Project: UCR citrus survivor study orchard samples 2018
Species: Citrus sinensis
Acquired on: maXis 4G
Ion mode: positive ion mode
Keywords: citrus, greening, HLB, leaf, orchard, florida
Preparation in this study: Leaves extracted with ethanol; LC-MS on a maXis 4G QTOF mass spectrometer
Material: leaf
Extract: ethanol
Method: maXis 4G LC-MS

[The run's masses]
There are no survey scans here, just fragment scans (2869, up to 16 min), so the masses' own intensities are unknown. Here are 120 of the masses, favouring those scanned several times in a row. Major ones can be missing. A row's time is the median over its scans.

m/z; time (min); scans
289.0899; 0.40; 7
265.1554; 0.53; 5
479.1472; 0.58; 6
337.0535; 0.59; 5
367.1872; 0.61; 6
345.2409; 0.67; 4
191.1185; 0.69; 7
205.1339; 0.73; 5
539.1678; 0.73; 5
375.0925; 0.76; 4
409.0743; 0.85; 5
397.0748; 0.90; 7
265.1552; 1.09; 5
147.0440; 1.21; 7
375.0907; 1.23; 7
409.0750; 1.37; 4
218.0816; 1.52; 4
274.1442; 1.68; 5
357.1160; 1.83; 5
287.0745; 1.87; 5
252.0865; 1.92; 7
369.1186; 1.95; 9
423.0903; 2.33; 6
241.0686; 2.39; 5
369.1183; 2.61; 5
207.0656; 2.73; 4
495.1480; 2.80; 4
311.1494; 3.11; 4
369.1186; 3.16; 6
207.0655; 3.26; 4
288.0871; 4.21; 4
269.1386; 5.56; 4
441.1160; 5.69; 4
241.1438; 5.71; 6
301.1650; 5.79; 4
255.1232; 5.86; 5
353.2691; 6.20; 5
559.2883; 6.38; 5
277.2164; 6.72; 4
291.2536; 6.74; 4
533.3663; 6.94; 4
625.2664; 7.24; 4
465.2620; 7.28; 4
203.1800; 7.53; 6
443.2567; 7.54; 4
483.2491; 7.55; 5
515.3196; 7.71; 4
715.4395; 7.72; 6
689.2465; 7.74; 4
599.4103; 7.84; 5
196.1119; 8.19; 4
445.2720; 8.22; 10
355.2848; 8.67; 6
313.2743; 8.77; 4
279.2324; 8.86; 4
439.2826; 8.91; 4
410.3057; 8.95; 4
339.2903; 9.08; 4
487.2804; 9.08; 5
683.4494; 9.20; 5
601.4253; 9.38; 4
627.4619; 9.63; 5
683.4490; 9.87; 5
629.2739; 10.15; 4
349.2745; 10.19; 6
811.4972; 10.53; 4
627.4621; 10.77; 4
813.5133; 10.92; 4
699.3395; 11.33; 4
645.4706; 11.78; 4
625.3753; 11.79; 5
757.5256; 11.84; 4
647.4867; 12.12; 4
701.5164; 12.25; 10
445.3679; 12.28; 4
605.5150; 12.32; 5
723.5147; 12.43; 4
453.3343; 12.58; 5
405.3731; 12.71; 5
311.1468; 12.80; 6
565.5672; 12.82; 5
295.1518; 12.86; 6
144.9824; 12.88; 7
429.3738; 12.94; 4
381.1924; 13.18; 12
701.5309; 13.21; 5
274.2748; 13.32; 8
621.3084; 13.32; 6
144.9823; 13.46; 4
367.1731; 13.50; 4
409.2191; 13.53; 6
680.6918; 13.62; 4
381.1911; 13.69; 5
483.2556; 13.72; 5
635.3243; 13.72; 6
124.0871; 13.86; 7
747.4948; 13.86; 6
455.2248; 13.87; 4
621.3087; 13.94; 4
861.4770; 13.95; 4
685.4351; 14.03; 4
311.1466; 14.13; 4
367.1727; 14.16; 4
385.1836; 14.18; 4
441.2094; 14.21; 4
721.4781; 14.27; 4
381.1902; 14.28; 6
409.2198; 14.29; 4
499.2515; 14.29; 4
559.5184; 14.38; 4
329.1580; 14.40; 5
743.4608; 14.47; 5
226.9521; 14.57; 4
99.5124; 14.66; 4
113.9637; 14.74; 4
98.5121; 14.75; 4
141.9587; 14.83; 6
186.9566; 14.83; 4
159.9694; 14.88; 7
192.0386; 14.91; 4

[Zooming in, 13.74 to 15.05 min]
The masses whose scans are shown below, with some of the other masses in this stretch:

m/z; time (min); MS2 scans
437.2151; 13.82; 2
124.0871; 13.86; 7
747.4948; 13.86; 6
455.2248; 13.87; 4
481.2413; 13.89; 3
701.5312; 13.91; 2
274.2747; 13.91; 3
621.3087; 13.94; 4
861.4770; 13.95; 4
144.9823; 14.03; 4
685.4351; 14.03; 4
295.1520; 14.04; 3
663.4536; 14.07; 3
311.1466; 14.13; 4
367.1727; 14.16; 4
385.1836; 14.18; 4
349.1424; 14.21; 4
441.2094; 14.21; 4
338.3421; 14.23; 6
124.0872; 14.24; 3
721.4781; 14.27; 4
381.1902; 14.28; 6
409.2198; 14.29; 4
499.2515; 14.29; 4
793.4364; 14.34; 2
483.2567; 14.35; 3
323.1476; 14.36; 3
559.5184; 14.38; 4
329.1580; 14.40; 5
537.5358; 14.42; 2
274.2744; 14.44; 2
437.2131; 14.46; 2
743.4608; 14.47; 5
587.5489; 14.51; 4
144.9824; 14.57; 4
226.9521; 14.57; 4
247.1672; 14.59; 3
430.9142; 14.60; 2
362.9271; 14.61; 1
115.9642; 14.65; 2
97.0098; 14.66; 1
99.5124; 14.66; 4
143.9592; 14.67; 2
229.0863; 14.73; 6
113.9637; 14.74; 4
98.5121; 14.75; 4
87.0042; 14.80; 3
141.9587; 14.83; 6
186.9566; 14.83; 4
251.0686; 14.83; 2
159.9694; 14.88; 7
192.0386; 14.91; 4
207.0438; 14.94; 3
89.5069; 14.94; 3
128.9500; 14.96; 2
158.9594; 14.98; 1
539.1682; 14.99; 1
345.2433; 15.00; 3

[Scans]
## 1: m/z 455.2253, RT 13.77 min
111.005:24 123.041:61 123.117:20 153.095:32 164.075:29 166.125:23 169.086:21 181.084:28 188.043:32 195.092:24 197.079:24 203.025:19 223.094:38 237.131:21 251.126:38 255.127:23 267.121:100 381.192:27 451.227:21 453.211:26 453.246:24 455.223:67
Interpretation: Tentative composition C21H36NaO9+.

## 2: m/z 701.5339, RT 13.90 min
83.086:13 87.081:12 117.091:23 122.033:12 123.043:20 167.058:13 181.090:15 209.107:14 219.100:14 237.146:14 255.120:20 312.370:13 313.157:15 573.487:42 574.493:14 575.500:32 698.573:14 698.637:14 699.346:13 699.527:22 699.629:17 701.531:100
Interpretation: Small ions: 87.081 C5H11O+.

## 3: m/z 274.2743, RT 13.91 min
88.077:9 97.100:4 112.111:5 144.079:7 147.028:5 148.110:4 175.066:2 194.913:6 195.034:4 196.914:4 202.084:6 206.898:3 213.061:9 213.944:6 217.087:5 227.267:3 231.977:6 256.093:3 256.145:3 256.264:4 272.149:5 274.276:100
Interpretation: Tentative composition C16H36NO2+.

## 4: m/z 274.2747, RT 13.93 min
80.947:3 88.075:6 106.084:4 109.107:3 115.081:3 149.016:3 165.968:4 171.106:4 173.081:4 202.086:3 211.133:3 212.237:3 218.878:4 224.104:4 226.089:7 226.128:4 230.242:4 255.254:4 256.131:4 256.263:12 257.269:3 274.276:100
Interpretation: Ion formula C16H36NO2+; adduct and structure open.

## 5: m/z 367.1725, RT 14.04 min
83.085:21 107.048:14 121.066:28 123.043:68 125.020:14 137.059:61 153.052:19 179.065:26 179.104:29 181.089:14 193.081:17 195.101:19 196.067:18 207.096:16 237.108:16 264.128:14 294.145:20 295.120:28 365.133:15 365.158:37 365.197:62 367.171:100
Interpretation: Unassigned.

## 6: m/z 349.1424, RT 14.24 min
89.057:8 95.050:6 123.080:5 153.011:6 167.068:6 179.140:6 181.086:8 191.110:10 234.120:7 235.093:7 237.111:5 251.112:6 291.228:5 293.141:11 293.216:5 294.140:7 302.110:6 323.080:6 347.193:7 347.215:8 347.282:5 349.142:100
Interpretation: Tentative composition C20H22NaO4+. Another ion of the same compound would help confirm this.

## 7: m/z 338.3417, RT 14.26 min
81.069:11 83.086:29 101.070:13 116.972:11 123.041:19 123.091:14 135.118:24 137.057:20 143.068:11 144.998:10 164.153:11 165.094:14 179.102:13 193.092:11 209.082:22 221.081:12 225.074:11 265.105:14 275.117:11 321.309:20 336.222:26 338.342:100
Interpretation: Tentative composition C22H44NO+.

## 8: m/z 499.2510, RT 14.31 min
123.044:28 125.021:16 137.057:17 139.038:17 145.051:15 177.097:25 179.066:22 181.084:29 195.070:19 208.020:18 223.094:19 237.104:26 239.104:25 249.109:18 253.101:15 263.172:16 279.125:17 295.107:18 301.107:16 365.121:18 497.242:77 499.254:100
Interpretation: Small ions: 145.051 C7H5N4+, 123.044 C7H7O2+.

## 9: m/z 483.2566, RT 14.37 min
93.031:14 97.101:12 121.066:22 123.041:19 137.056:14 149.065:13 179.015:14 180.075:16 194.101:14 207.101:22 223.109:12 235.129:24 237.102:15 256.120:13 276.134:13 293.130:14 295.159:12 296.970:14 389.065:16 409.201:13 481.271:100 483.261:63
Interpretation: Small ions: 97.101 C7H13+.

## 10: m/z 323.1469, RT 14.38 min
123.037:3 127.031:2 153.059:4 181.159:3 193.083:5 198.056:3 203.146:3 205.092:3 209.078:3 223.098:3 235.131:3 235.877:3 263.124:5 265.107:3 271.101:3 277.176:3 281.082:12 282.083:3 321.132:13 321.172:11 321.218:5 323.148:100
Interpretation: Tentative composition C15H24NaO6+.

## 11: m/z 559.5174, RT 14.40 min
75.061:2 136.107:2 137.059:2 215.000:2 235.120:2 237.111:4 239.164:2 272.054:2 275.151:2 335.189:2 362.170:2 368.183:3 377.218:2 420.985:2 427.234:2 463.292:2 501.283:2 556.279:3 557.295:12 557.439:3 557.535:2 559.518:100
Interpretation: Tentative composition C34H68N2NaO2+. Another ion of the same compound would help confirm this.

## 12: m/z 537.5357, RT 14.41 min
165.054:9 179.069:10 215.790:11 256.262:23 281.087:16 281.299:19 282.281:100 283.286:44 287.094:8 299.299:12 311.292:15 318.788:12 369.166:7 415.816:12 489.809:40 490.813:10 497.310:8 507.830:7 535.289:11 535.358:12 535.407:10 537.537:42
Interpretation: Tentative composition C34H69N2O2+. A better scan would help confirm this.

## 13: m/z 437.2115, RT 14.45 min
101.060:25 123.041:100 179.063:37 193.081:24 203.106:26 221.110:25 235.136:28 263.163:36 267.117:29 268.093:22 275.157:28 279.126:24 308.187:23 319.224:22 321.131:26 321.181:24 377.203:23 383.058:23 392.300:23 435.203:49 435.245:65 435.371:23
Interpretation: Neutral losses: C6H10O5 to 275.157. Small ions: 101.060 C5H9O2+.

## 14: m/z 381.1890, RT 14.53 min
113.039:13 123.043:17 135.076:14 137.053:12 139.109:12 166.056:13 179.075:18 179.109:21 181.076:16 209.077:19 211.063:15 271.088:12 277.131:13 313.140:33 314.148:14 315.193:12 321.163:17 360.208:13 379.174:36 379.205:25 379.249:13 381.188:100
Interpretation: Small ions: 113.039 C9H5+.

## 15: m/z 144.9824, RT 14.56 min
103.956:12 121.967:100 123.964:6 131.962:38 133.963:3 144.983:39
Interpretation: Reads as inorganic or metal-containing ion. A better scan would help confirm this.

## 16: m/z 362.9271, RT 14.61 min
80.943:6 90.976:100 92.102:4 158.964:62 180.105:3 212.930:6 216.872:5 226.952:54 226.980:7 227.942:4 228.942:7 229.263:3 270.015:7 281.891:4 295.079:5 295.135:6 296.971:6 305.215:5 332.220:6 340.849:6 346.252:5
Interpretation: Reads as salt cluster ion.

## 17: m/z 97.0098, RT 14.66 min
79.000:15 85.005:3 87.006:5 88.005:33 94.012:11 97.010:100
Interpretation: Ion formula C2H3F2O2+; adduct and structure open. A better scan would help confirm this.

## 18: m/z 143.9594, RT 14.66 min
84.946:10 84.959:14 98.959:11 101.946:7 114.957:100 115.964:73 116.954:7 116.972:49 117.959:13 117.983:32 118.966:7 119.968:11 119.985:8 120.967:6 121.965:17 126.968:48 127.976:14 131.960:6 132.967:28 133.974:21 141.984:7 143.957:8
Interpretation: Reads as inorganic or metal-containing ion.

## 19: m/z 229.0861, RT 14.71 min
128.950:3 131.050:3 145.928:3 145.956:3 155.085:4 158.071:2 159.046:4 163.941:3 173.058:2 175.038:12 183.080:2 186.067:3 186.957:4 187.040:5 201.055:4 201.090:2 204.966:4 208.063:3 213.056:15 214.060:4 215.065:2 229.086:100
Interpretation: Ion formula C14H13O3+; adduct and structure open.

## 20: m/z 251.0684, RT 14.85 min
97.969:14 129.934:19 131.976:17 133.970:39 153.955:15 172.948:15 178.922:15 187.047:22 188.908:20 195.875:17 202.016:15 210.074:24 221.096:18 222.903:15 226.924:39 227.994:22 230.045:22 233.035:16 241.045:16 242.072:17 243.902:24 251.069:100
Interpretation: Ion formula C14H12NaO3+; adduct and structure open. Another ion of the same compound would help confirm this. Much of the strong signal is not assigned to this ion.

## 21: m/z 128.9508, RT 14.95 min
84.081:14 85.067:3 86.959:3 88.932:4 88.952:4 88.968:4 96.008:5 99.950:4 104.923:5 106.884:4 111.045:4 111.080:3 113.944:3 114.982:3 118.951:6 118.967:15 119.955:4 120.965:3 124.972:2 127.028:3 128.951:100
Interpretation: Reads as inorganic or metal-containing ion.

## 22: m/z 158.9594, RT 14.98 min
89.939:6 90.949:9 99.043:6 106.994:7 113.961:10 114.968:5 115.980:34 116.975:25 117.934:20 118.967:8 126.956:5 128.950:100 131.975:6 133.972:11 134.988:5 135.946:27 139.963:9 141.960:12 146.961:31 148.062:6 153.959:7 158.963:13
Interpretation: Reads as inorganic or metal-containing ion.

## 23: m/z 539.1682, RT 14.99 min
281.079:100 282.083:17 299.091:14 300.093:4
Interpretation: Ion formula C30H28NaO8+; adduct and structure open. A better scan would help confirm this.

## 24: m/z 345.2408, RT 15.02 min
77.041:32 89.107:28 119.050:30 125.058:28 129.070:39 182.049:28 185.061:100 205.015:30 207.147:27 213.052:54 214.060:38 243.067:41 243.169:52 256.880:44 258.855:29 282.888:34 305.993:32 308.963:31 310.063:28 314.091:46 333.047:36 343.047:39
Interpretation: Small ions: 129.070 C10H9+, 89.107 C4H13N2+.

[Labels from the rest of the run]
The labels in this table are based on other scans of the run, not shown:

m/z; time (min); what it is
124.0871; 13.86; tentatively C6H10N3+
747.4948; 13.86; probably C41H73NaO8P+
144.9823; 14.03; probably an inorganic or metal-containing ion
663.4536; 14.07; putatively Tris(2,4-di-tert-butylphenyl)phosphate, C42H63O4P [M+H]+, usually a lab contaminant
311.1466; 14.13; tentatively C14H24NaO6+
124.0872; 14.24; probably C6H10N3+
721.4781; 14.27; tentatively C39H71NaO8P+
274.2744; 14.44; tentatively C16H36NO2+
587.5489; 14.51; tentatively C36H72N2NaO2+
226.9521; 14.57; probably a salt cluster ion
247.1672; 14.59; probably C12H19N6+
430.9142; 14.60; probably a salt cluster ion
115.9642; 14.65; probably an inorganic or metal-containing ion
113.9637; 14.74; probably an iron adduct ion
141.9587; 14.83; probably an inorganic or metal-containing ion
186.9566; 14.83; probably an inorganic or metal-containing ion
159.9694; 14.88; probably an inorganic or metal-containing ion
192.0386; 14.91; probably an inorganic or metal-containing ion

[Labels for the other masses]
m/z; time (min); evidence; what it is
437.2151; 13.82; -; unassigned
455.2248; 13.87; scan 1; tentatively C21H36NaO9+
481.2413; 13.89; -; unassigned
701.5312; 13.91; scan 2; unassigned
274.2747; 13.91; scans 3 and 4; tentatively C16H36NO2+
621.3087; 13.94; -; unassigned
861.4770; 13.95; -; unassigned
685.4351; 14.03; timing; probably [M+Na]+ of the molecule that gives 663.4536 (putatively Tris(2,4-di-tert-butylphenyl)phosphate), usually a lab contaminant
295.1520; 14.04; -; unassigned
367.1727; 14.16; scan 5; unassigned
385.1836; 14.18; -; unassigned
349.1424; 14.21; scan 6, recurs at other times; tentatively C20H22NaO4+ (perhaps background, or a peak's tail)
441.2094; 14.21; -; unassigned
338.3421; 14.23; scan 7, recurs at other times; tentatively C22H44NO+ (perhaps background, or a peak's tail)
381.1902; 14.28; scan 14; unassigned
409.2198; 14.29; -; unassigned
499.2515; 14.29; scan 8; unassigned
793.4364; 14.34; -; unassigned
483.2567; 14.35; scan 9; unassigned
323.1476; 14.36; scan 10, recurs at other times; tentatively C15H24NaO6+ (perhaps background, or a peak's tail)
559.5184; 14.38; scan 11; tentatively C34H68N2NaO2+
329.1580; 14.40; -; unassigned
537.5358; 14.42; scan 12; tentatively C34H69N2O2+
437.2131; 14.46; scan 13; unassigned
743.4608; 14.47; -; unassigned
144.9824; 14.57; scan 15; probably an inorganic or metal-containing ion
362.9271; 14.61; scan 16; probably a salt cluster ion
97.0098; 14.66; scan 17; probably C2H3F2O2+
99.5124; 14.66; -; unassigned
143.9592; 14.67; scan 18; probably an inorganic or metal-containing ion
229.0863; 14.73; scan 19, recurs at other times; probably C14H13O3+ (perhaps background, or a peak's tail)
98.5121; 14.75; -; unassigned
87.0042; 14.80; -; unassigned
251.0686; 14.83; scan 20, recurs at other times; probably C14H12NaO3+ (the spectrum may be mixed) (perhaps background, or a peak's tail)
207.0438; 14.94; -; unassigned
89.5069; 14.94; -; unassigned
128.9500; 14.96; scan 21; probably an inorganic or metal-containing ion
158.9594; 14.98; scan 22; probably an inorganic or metal-containing ion
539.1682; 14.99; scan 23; probably C30H28NaO8+
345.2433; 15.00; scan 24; unassigned

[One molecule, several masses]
- At 14.07 min, 2 masses probably come from one molecule, putatively Tris(2,4-di-tert-butylphenyl)phosphate (C42H63O4P), usually a lab contaminant: 663.4536 [M+H]+ and 685.4351 [M+Na]+.